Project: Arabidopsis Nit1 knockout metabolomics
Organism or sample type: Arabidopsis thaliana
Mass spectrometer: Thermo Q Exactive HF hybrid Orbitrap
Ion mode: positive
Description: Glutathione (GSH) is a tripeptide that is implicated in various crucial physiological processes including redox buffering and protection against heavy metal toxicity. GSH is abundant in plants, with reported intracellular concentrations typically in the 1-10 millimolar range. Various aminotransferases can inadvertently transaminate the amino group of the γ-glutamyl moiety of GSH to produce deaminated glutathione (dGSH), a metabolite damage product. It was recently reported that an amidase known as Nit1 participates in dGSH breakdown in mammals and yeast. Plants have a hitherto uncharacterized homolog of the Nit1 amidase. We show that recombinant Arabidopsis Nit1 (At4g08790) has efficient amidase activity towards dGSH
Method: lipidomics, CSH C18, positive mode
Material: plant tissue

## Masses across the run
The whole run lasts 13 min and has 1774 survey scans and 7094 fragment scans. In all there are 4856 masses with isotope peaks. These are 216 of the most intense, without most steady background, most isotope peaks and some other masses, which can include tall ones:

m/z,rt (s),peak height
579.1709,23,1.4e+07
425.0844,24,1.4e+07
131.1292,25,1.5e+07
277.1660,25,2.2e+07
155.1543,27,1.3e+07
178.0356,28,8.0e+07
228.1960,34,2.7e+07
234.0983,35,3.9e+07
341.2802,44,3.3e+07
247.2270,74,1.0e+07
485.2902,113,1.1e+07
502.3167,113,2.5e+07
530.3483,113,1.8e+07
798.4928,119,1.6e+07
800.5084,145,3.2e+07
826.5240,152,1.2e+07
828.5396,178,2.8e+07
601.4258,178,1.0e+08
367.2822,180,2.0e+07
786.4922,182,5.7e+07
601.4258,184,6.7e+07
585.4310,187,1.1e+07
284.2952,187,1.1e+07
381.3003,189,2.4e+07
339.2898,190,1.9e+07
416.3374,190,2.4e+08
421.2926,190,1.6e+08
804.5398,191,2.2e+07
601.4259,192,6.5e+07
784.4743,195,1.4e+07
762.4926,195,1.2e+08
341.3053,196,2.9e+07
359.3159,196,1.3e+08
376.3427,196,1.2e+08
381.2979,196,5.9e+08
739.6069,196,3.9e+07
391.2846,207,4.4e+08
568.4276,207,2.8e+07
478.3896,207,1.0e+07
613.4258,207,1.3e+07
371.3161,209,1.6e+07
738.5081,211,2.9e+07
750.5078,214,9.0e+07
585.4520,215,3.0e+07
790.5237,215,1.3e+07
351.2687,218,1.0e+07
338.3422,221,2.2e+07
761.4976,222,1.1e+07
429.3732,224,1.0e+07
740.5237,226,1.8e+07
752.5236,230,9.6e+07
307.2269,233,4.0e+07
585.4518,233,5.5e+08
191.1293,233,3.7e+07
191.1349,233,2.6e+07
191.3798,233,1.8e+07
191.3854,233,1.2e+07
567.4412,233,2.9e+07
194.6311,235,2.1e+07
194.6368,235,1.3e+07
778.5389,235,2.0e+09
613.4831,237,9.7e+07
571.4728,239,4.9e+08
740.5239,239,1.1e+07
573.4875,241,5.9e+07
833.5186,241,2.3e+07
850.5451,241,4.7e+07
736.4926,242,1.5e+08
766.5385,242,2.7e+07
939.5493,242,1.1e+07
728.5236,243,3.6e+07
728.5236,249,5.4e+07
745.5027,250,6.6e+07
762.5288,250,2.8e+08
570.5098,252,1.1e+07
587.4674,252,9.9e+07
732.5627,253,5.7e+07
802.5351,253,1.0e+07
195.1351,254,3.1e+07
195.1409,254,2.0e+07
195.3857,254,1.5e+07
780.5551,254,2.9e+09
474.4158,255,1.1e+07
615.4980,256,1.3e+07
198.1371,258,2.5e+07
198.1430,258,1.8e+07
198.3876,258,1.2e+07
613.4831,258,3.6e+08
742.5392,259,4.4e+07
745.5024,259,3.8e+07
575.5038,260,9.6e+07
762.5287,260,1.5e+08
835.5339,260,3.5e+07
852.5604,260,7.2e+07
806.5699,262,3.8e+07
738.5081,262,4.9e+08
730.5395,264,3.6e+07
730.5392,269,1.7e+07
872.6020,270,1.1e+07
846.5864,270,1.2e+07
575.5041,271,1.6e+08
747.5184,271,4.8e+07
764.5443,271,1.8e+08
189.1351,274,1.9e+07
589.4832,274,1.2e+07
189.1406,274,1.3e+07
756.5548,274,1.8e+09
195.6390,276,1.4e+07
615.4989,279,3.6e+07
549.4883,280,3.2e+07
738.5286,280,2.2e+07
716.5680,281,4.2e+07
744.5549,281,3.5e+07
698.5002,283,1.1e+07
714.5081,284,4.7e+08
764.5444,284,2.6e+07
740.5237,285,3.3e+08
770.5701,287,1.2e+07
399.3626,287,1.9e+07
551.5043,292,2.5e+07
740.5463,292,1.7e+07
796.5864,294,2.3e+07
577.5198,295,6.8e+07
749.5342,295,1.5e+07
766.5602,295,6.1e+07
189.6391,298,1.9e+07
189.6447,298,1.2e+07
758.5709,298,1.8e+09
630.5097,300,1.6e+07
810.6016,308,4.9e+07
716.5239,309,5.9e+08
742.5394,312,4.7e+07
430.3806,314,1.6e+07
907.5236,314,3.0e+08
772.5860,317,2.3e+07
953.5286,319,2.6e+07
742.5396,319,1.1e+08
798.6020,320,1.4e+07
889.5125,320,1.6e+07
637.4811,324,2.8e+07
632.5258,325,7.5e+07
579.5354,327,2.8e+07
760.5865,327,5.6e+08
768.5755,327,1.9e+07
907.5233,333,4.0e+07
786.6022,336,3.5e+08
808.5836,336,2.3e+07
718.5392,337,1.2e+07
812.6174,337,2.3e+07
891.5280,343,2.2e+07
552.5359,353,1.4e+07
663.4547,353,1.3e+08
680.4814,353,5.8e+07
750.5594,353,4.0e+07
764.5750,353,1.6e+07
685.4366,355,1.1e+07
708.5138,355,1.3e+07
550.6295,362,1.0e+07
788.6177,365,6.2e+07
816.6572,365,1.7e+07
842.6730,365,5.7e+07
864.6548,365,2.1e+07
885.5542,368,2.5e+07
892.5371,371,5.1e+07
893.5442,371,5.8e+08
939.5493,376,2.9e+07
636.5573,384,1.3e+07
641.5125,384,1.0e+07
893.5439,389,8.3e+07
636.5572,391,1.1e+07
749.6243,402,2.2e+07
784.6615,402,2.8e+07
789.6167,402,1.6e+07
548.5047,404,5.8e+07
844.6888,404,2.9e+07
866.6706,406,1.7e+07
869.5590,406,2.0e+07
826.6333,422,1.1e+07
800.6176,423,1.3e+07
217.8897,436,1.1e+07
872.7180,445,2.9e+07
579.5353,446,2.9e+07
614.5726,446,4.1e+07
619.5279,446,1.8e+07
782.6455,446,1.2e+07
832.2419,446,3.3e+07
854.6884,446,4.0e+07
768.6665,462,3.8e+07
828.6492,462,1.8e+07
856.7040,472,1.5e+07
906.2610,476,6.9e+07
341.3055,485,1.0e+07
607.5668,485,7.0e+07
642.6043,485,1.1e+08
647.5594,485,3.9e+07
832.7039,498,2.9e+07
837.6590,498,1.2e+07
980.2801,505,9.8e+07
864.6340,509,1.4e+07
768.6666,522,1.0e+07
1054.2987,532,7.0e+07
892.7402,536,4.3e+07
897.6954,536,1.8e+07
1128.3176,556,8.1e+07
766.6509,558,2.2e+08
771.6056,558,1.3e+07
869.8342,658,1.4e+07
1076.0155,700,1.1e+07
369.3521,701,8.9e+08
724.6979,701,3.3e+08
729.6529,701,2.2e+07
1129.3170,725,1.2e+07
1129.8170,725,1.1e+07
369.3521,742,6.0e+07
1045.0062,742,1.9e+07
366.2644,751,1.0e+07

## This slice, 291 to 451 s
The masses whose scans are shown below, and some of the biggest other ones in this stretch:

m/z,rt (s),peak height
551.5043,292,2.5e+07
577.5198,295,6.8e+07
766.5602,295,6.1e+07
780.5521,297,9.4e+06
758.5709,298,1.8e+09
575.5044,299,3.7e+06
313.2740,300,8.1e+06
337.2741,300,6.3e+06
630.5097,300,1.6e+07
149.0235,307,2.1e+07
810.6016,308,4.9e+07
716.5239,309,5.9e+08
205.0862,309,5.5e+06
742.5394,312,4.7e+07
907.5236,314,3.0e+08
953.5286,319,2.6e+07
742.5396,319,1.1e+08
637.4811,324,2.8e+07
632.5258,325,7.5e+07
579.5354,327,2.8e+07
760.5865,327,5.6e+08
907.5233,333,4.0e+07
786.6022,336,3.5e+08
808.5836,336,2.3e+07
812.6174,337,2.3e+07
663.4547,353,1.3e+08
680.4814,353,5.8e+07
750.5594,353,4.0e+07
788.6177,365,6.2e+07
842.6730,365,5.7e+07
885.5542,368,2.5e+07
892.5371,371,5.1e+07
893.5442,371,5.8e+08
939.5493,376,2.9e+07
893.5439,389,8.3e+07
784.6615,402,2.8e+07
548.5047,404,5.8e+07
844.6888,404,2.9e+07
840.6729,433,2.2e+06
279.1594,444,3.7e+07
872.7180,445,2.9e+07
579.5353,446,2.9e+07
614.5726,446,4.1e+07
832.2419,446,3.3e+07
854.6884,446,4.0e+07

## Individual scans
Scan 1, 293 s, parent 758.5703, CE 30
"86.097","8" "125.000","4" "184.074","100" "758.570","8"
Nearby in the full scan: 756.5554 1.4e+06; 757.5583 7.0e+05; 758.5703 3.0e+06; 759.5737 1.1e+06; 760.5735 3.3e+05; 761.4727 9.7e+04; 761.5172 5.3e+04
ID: [M+H]+ of PC 34:2, C42H80NO8P. (p = 0.99).
Peaks: 86.097 C5H12N+; 125.000 C2H6O4P+; 184.074 C5H15NO4P+; 758.570 C42H81NO8P+ (precursor)

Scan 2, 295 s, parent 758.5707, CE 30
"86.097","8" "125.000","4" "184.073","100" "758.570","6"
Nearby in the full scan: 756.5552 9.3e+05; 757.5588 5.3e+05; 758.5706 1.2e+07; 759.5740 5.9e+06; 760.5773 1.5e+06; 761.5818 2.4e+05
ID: [M+H]+ of PC 34:2, C42H80NO8P. (p = 0.99).
Peaks: 86.097 C5H12N+; 125.000 C2H6O4P+; 184.073 C5H15NO4P+; 758.570 C42H81NO8P+ (precursor)

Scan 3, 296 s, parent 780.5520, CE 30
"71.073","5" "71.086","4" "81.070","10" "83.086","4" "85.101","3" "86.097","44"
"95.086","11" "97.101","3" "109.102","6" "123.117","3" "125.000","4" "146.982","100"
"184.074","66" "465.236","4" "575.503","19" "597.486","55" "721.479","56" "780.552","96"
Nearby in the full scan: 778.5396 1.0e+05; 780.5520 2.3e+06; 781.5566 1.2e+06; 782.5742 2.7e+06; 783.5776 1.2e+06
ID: Elutes with scan 1, and together they fit one molecule, C42H80NO8P, as [M+H]+ there and [M+Na]+ here. The ion is then C42H80NNaO8P+.
Peaks: 71.086 C5H11+; 81.070 C6H9+; 83.086 C6H11+; 86.097 C5H12N+; 95.086 C7H11+; 109.102 C8H13+; 146.982 C2H5NaO4P+; 575.503 C37H67O4+; 721.479 C39H71NaO8P+ (C3H9N lost); 780.552 C42H80NNaO8P+ (precursor)

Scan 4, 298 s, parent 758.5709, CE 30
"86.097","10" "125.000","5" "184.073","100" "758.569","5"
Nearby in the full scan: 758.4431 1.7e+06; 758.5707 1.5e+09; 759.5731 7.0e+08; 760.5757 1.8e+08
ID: [M+H]+ of PC 34:2, C42H80NO8P. (p = 0.99).
Peaks: 86.097 C5H12N+; 125.000 C2H6O4P+; 184.073 C5H15NO4P+; 758.569 C42H81NO8P+ (precursor)

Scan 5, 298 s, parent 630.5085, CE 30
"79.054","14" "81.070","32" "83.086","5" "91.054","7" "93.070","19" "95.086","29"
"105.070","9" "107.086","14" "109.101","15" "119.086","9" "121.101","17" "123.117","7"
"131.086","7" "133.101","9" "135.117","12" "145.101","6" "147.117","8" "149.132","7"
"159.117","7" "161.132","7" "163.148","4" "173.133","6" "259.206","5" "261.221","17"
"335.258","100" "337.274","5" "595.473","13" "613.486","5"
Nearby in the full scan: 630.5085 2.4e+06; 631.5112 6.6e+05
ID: The fragments point to diacylglycerol: DG 18:3_18:3, C39H64O5, [M+NH4]+.
Peaks: 79.054 C6H7+; 81.070 C6H9+; 83.086 C6H11+; 91.054 C7H7+; 93.070 C7H9+; 95.086 C7H11+; 105.070 C8H9+; 107.086 C8H11+; 109.101 C8H13+; 119.086 C9H11+; 121.101 C9H13+; 123.117 C9H15+; 131.086 C10H11+; 133.101 C10H13+; 135.117 C10H15+; 145.101 C11H13+; 147.117 C11H15+; 149.132 C11H17+; 159.117 C12H15+; 161.132 C12H17+; 163.148 C12H19+; 173.133 C13H17+; 259.206 C18H27O+; 261.221 C18H29O+; 335.258 C21H35O3+; 337.274 C21H37O3+; 595.473 C39H63O4+ (H2O + NH3 lost)

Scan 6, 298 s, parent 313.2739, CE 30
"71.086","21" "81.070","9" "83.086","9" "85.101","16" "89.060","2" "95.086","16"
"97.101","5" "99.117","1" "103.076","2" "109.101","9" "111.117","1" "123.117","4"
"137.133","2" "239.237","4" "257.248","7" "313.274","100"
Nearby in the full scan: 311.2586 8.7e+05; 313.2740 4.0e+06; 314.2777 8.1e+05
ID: Composition C19H37O3+; not identified further. (p = 1.00). Likely class: Glycerolipids.
Peaks: 71.086 C5H11+; 81.070 C6H9+; 83.086 C6H11+; 85.101 C6H13+; 95.086 C7H11+; 97.101 C7H13+; 103.076 C5H11O2+; 109.101 C8H13+; 111.117 C8H15+; 123.117 C9H15+ (C10H22O3 lost); 137.133 C10H17+ (C9H20O3 lost); 239.237 C16H31O+ (C3H6O2 lost); 257.248 C16H33O2+ (C3H4O lost); 313.274 C19H37O3+ (precursor)

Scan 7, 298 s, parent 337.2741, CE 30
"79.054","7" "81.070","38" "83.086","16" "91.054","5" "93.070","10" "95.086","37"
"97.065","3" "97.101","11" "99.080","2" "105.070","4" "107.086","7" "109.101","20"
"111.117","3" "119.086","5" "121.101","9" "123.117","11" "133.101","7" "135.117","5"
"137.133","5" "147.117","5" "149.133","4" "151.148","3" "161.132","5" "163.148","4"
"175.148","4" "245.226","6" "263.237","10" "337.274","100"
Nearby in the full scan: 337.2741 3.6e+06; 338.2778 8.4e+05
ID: Composition C21H37O3+; not identified further. Possibly formed in the source. (p = 1.00).
Peaks: 79.054 C6H7+; 81.070 C6H9+; 83.086 C6H11+; 91.054 C7H7+; 93.070 C7H9+; 95.086 C7H11+; 97.065 C6H9O+; 97.101 C7H13+; 99.080 C6H11O+; 105.070 C8H9+; 107.086 C8H11+; 109.101 C8H13+; 111.117 C8H15+; 119.086 C9H11+; 121.101 C9H13+; 123.117 C9H15+; 133.101 C10H13+; 135.117 C10H15+; 137.133 C10H17+; 147.117 C11H15+ (C10H22O3 lost); 149.133 C11H17+ (C10H20O3 lost); 151.148 C11H19+ (C10H18O3 lost); 161.132 C12H17+ (C9H20O3 lost); 163.148 C12H19+ (C9H18O3 lost); 175.148 C13H19+ (C8H18O3 lost); 245.226 C18H29+ (C3H8O3 lost); 263.237 C18H31O+ (C3H6O2 lost); 337.274 C21H37O3+ (precursor)

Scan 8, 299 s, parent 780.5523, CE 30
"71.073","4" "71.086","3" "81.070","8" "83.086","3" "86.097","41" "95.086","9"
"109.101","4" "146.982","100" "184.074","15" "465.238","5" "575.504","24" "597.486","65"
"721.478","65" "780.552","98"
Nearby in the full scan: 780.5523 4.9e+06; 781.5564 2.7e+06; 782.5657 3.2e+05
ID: Elutes with scan 1, and the two masses fit one molecule, C42H80NO8P, as [M+H]+ there and [M+Na]+ here. So this ion is probably C42H80NNaO8P+.
Peaks: 81.070 C6H9+; 86.097 C5H12N+; 95.086 C7H11+; 109.101 C8H13+; 146.982 C2H5NaO4P+; 465.238 C23H39NaO6P+; 575.504 C37H67O4+; 721.478 C39H71NaO8P+ (C3H9N lost); 780.552 C42H80NNaO8P+ (precursor)

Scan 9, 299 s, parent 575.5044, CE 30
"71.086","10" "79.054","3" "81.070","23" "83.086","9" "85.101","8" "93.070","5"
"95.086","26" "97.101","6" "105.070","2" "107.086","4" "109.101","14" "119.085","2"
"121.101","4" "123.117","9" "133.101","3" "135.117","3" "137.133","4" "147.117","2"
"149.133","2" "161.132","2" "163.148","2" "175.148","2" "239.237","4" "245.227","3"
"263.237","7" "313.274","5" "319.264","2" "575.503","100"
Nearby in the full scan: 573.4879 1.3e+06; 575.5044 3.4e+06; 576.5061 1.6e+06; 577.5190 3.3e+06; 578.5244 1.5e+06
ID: Composition C37H67O4+; not identified further. (p = 1.00). Likely class: Glycerolipids.
Peaks: 71.086 C5H11+; 79.054 C6H7+; 81.070 C6H9+; 83.086 C6H11+; 85.101 C6H13+; 93.070 C7H9+; 95.086 C7H11+; 97.101 C7H13+; 105.070 C8H9+; 107.086 C8H11+; 109.101 C8H13+; 119.085 C9H11+; 121.101 C9H13+; 123.117 C9H15+; 133.101 C10H13+; 135.117 C10H15+; 137.133 C10H17+; 147.117 C11H15+; 149.133 C11H17+; 161.132 C12H17+; 163.148 C12H19+; 175.148 C13H19+; 239.237 C16H31O+; 245.227 C18H29+; 263.237 C18H31O+; 313.274 C19H37O3+; 319.264 C21H35O2+; 575.503 C37H67O4+ (precursor)

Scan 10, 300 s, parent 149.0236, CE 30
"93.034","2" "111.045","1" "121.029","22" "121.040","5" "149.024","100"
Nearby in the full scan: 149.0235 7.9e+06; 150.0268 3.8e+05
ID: Composition C8H5O3+; not identified further. (p = 1.00).
Peaks: 93.034 C6H5O+ (C2O2 lost); 121.029 C7H5O2+ (CO lost); 149.024 C8H5O3+ (precursor)

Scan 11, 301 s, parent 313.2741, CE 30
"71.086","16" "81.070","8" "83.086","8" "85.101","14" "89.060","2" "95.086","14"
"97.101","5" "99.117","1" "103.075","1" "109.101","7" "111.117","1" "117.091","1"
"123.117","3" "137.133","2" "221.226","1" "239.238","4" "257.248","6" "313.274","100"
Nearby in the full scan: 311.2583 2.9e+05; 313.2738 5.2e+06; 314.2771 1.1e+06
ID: Composition C19H37O3+; not identified further. (p = 1.00). Likely class: Glycerolipids.
Peaks: 71.086 C5H11+; 81.070 C6H9+; 83.086 C6H11+; 85.101 C6H13+; 95.086 C7H11+; 97.101 C7H13+; 99.117 C7H15+; 103.075 C5H11O2+; 109.101 C8H13+; 117.091 C6H13O2+ (C13H24O lost); 123.117 C9H15+ (C10H22O3 lost); 137.133 C10H17+ (C9H20O3 lost); 239.238 C16H31O+ (C3H6O2 lost); 257.248 C16H33O2+ (C3H4O lost); 313.274 C19H37O3+ (precursor)

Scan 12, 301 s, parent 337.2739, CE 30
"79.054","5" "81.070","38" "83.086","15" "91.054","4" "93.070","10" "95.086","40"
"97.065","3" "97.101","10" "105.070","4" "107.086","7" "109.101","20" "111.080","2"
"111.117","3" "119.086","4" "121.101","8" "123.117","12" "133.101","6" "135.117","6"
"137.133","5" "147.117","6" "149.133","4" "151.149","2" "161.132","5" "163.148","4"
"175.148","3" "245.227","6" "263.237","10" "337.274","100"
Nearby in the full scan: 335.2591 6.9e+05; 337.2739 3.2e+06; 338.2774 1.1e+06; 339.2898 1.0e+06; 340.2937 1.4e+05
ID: Composition C21H37O3+; not identified further. (p = 1.00).
Peaks: 79.054 C6H7+; 81.070 C6H9+; 83.086 C6H11+; 91.054 C7H7+; 93.070 C7H9+; 95.086 C7H11+; 97.065 C6H9O+; 97.101 C7H13+; 105.070 C8H9+; 107.086 C8H11+; 109.101 C8H13+; 111.080 C7H11O+; 111.117 C8H15+; 119.086 C9H11+; 121.101 C9H13+; 123.117 C9H15+; 133.101 C10H13+; 135.117 C10H15+; 137.133 C10H17+; 147.117 C11H15+ (C10H22O3 lost); 149.133 C11H17+ (C10H20O3 lost); 151.149 C11H19+ (C10H18O3 lost); 161.132 C12H17+ (C9H20O3 lost); 163.148 C12H19+ (C9H18O3 lost); 175.148 C13H19+ (C8H18O3 lost); 245.227 C18H29+ (C3H8O3 lost); 263.237 C18H31O+ (C3H6O2 lost); 337.274 C21H37O3+ (precursor)

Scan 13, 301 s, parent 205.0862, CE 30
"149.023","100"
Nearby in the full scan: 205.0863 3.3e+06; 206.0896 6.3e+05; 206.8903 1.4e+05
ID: Composition C12H13O3+; not identified further. (p = 0.97).
Candidates, with the chance of each: 4-acetyl-2-prop-2-enoxybenzaldehyde, C=CCOc1cc(C(C)=O)ccc1C=O as [M+H]+, p=0.06; Monobutyl phthalate, CCCCOC(=O)c1ccccc1C(=O)O as [M+H-H2O]+, p=0.04; none of these, p=0.90
Peaks: 149.023 C8H5O3+ (C4H8 lost)

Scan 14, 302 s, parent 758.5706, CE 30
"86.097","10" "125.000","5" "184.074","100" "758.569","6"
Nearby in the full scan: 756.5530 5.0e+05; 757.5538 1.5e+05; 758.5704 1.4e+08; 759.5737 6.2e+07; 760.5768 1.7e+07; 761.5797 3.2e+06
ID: [M+H]+ of PC 34:2, C42H80NO8P. (p = 0.99).
Peaks: 86.097 C5H12N+; 125.000 C2H6O4P+; 184.074 C5H15NO4P+; 758.569 C42H81NO8P+ (precursor)

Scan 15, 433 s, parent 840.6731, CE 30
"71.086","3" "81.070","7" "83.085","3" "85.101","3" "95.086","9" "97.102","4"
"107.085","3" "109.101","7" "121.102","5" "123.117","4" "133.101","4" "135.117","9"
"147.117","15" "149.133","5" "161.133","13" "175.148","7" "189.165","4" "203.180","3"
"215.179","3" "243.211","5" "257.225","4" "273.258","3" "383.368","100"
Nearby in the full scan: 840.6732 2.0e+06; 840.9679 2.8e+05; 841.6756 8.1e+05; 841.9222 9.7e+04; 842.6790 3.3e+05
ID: C52H90NO7+; most likely C52H86O7 as [M+NH4]+. No structure assigned. (p = 0.80). Likely class: Steroids and steroid derivatives.
Candidates for C52H86O7 [M+NH4]+, with the chance of each: CCCCCC=CCC=CCC=CCCCCC(=O)OCC1OC(OC2CCC3(C)C(=CCC4C3CCC3(C)C(C(C)CCC(C)C(C)C)CCC43)C2)C(O)C(O)C1O (in silico), p=0.15; none of these, p=0.85
Peaks: 81.070 C6H9+; 95.086 C7H11+; 109.101 C8H13+; 121.102 C9H13+; 133.101 C10H13+; 135.117 C10H15+; 147.117 C11H15+; 149.133 C11H17+; 161.133 C12H17+; 175.148 C13H19+; 243.211 C18H27+; 383.368 C28H47+

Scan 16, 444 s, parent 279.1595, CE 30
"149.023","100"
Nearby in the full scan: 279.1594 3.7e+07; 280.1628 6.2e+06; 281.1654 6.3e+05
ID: [M+H]+ of C16H22O4; a weak lead is Dibutyl phthalate, CCCCOC(=O)c1ccccc1C(=O)OCCCC or something close to it. (p = 0.64). Likely class: Benzene and substituted derivatives.
Candidates for C16H22O4 [M+H]+, with the chance of each: Dibutyl phthalate, CCCCOC(=O)c1ccccc1C(=O)OCCCC, p=0.48; Diisobutyl phthalate, CC(C)COC(=O)c1ccccc1C(=O)OCC(C)C, p=0.07; Octyl hydrogen phthalate, CCCCCCCCOC(=O)c1ccccc1C(=O)O, p=0.05; MEHP, CCCCC(CC)COC(=O)c1ccccc1C(=O)O, p=0.04; none of these, p=0.36
Peaks: 149.023 C8H5O3+ (C8H18O lost)

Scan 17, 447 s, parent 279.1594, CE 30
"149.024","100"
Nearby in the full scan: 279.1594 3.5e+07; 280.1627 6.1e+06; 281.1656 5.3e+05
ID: [M+H]+ of C16H22O4; a weak lead is Dibutyl phthalate, CCCCOC(=O)c1ccccc1C(=O)OCCCC or something close to it. (p = 0.64).
Candidates for C16H22O4 [M+H]+, with the chance of each: Dibutyl phthalate, CCCCOC(=O)c1ccccc1C(=O)OCCCC, p=0.48; Diisobutyl phthalate, CC(C)COC(=O)c1ccccc1C(=O)OCC(C)C, p=0.08; Octyl hydrogen phthalate, CCCCCCCCOC(=O)c1ccccc1C(=O)O, p=0.05; MEHP, CCCCC(CC)COC(=O)c1ccccc1C(=O)O, p=0.04; none of these, p=0.35
Peaks: 149.024 C8H5O3+ (C8H18O lost)

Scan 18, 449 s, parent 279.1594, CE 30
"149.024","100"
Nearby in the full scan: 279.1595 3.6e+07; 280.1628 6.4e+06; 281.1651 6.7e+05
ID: [M+H]+ of C16H22O4; a weak lead is Dibutyl phthalate, CCCCOC(=O)c1ccccc1C(=O)OCCCC or something close to it. (p = 0.61). Likely class: Benzene and substituted derivatives.
Candidates for C16H22O4 [M+H]+, with the chance of each: Dibutyl phthalate, CCCCOC(=O)c1ccccc1C(=O)OCCCC, p=0.48; Diisobutyl phthalate, CC(C)COC(=O)c1ccccc1C(=O)OCC(C)C, p=0.07; Octyl hydrogen phthalate, CCCCCCCCOC(=O)c1ccccc1C(=O)O, p=0.05; none of these, p=0.40
Peaks: 149.024 C8H5O3+ (C8H18O lost)

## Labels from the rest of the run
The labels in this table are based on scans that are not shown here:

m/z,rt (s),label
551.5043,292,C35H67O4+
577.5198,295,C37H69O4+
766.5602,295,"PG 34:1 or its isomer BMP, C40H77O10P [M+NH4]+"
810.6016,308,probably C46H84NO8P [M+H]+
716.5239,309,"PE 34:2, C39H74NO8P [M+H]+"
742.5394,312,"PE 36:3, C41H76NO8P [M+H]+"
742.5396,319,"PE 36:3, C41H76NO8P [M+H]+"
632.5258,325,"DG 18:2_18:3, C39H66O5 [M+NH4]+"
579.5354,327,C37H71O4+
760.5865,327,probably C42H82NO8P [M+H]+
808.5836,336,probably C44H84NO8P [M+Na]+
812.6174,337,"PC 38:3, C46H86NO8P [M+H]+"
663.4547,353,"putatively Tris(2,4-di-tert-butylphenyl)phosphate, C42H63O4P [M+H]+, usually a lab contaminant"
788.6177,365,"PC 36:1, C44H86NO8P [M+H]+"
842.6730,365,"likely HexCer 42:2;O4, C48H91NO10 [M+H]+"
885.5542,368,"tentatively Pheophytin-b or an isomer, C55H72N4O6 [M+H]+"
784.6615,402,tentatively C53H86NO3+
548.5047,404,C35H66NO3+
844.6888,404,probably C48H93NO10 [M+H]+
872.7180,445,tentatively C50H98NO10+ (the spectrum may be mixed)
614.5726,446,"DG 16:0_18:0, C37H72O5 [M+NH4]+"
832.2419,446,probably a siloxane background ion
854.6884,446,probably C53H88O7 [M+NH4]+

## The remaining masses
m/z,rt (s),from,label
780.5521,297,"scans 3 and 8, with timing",probably [M+Na]+ of the molecule that gives 758.5709 (PC 34:2)
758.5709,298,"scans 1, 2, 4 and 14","PC 34:2, C42H80NO8P [M+H]+"
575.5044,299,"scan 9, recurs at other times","C37H67O4+ (perhaps background, or a peak's tail)"
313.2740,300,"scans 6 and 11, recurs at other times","C19H37O3+ (perhaps background, or a peak's tail)"
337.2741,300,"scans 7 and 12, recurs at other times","C21H37O3+ (perhaps background, or a peak's tail)"
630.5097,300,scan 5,"DG 18:3_18:3, C39H64O5 [M+NH4]+"
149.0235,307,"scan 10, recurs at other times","C8H5O3+ (perhaps background, or a peak's tail)"
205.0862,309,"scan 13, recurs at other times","C12H13O3+ (perhaps background, or a peak's tail)"
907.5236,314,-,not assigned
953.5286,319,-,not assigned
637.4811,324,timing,probably [M+Na]+ of the molecule that gives 632.5258 (DG 18:2_18:3)
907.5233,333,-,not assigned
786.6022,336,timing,probably [M+H]+ of the molecule that gives 808.5836 (C44H84NO8P)
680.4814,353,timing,"probably [M+NH4]+ of the molecule that gives 663.4547 (putatively Tris(2,4-di-tert-butylphenyl)phosphate), usually a lab contaminant"
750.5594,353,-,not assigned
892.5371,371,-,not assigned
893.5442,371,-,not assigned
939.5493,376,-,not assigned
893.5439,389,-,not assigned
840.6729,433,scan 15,probably C52H86O7 [M+NH4]+
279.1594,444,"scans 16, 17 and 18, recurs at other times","tentatively Dibutyl phthalate or an isomer, C16H22O4 [M+H]+, usually a lab contaminant (perhaps background, or a peak's tail)"
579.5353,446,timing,probably [M+H-H2O]+ of the molecule that gives 614.5726 (DG 16:0_18:0)

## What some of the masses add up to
- At 298 s, 2 masses probably come from one molecule, PC 34:2 (C42H80NO8P): 758.5709 [M+H]+ and 780.5521 [M+Na]+.
- At 325 s, 2 masses probably come from one molecule, DG 18:2_18:3 (C39H66O5): 632.5258 [M+NH4]+ and 637.4811 [M+Na]+.
- At 336 s, 2 masses probably come from one molecule, C44H84NO8P: 808.5836 [M+Na]+ and 786.6022 [M+H]+.
- At 353 s, 2 masses probably come from one molecule, putatively Tris(2,4-di-tert-butylphenyl)phosphate (C42H63O4P), usually a lab contaminant: 663.4547 [M+H]+ and 680.4814 [M+NH4]+.
- At 446 s, 2 masses probably come from one molecule, DG 16:0_18:0 (C37H72O5): 614.5726 [M+NH4]+ and 579.5353 [M+H-H2O]+.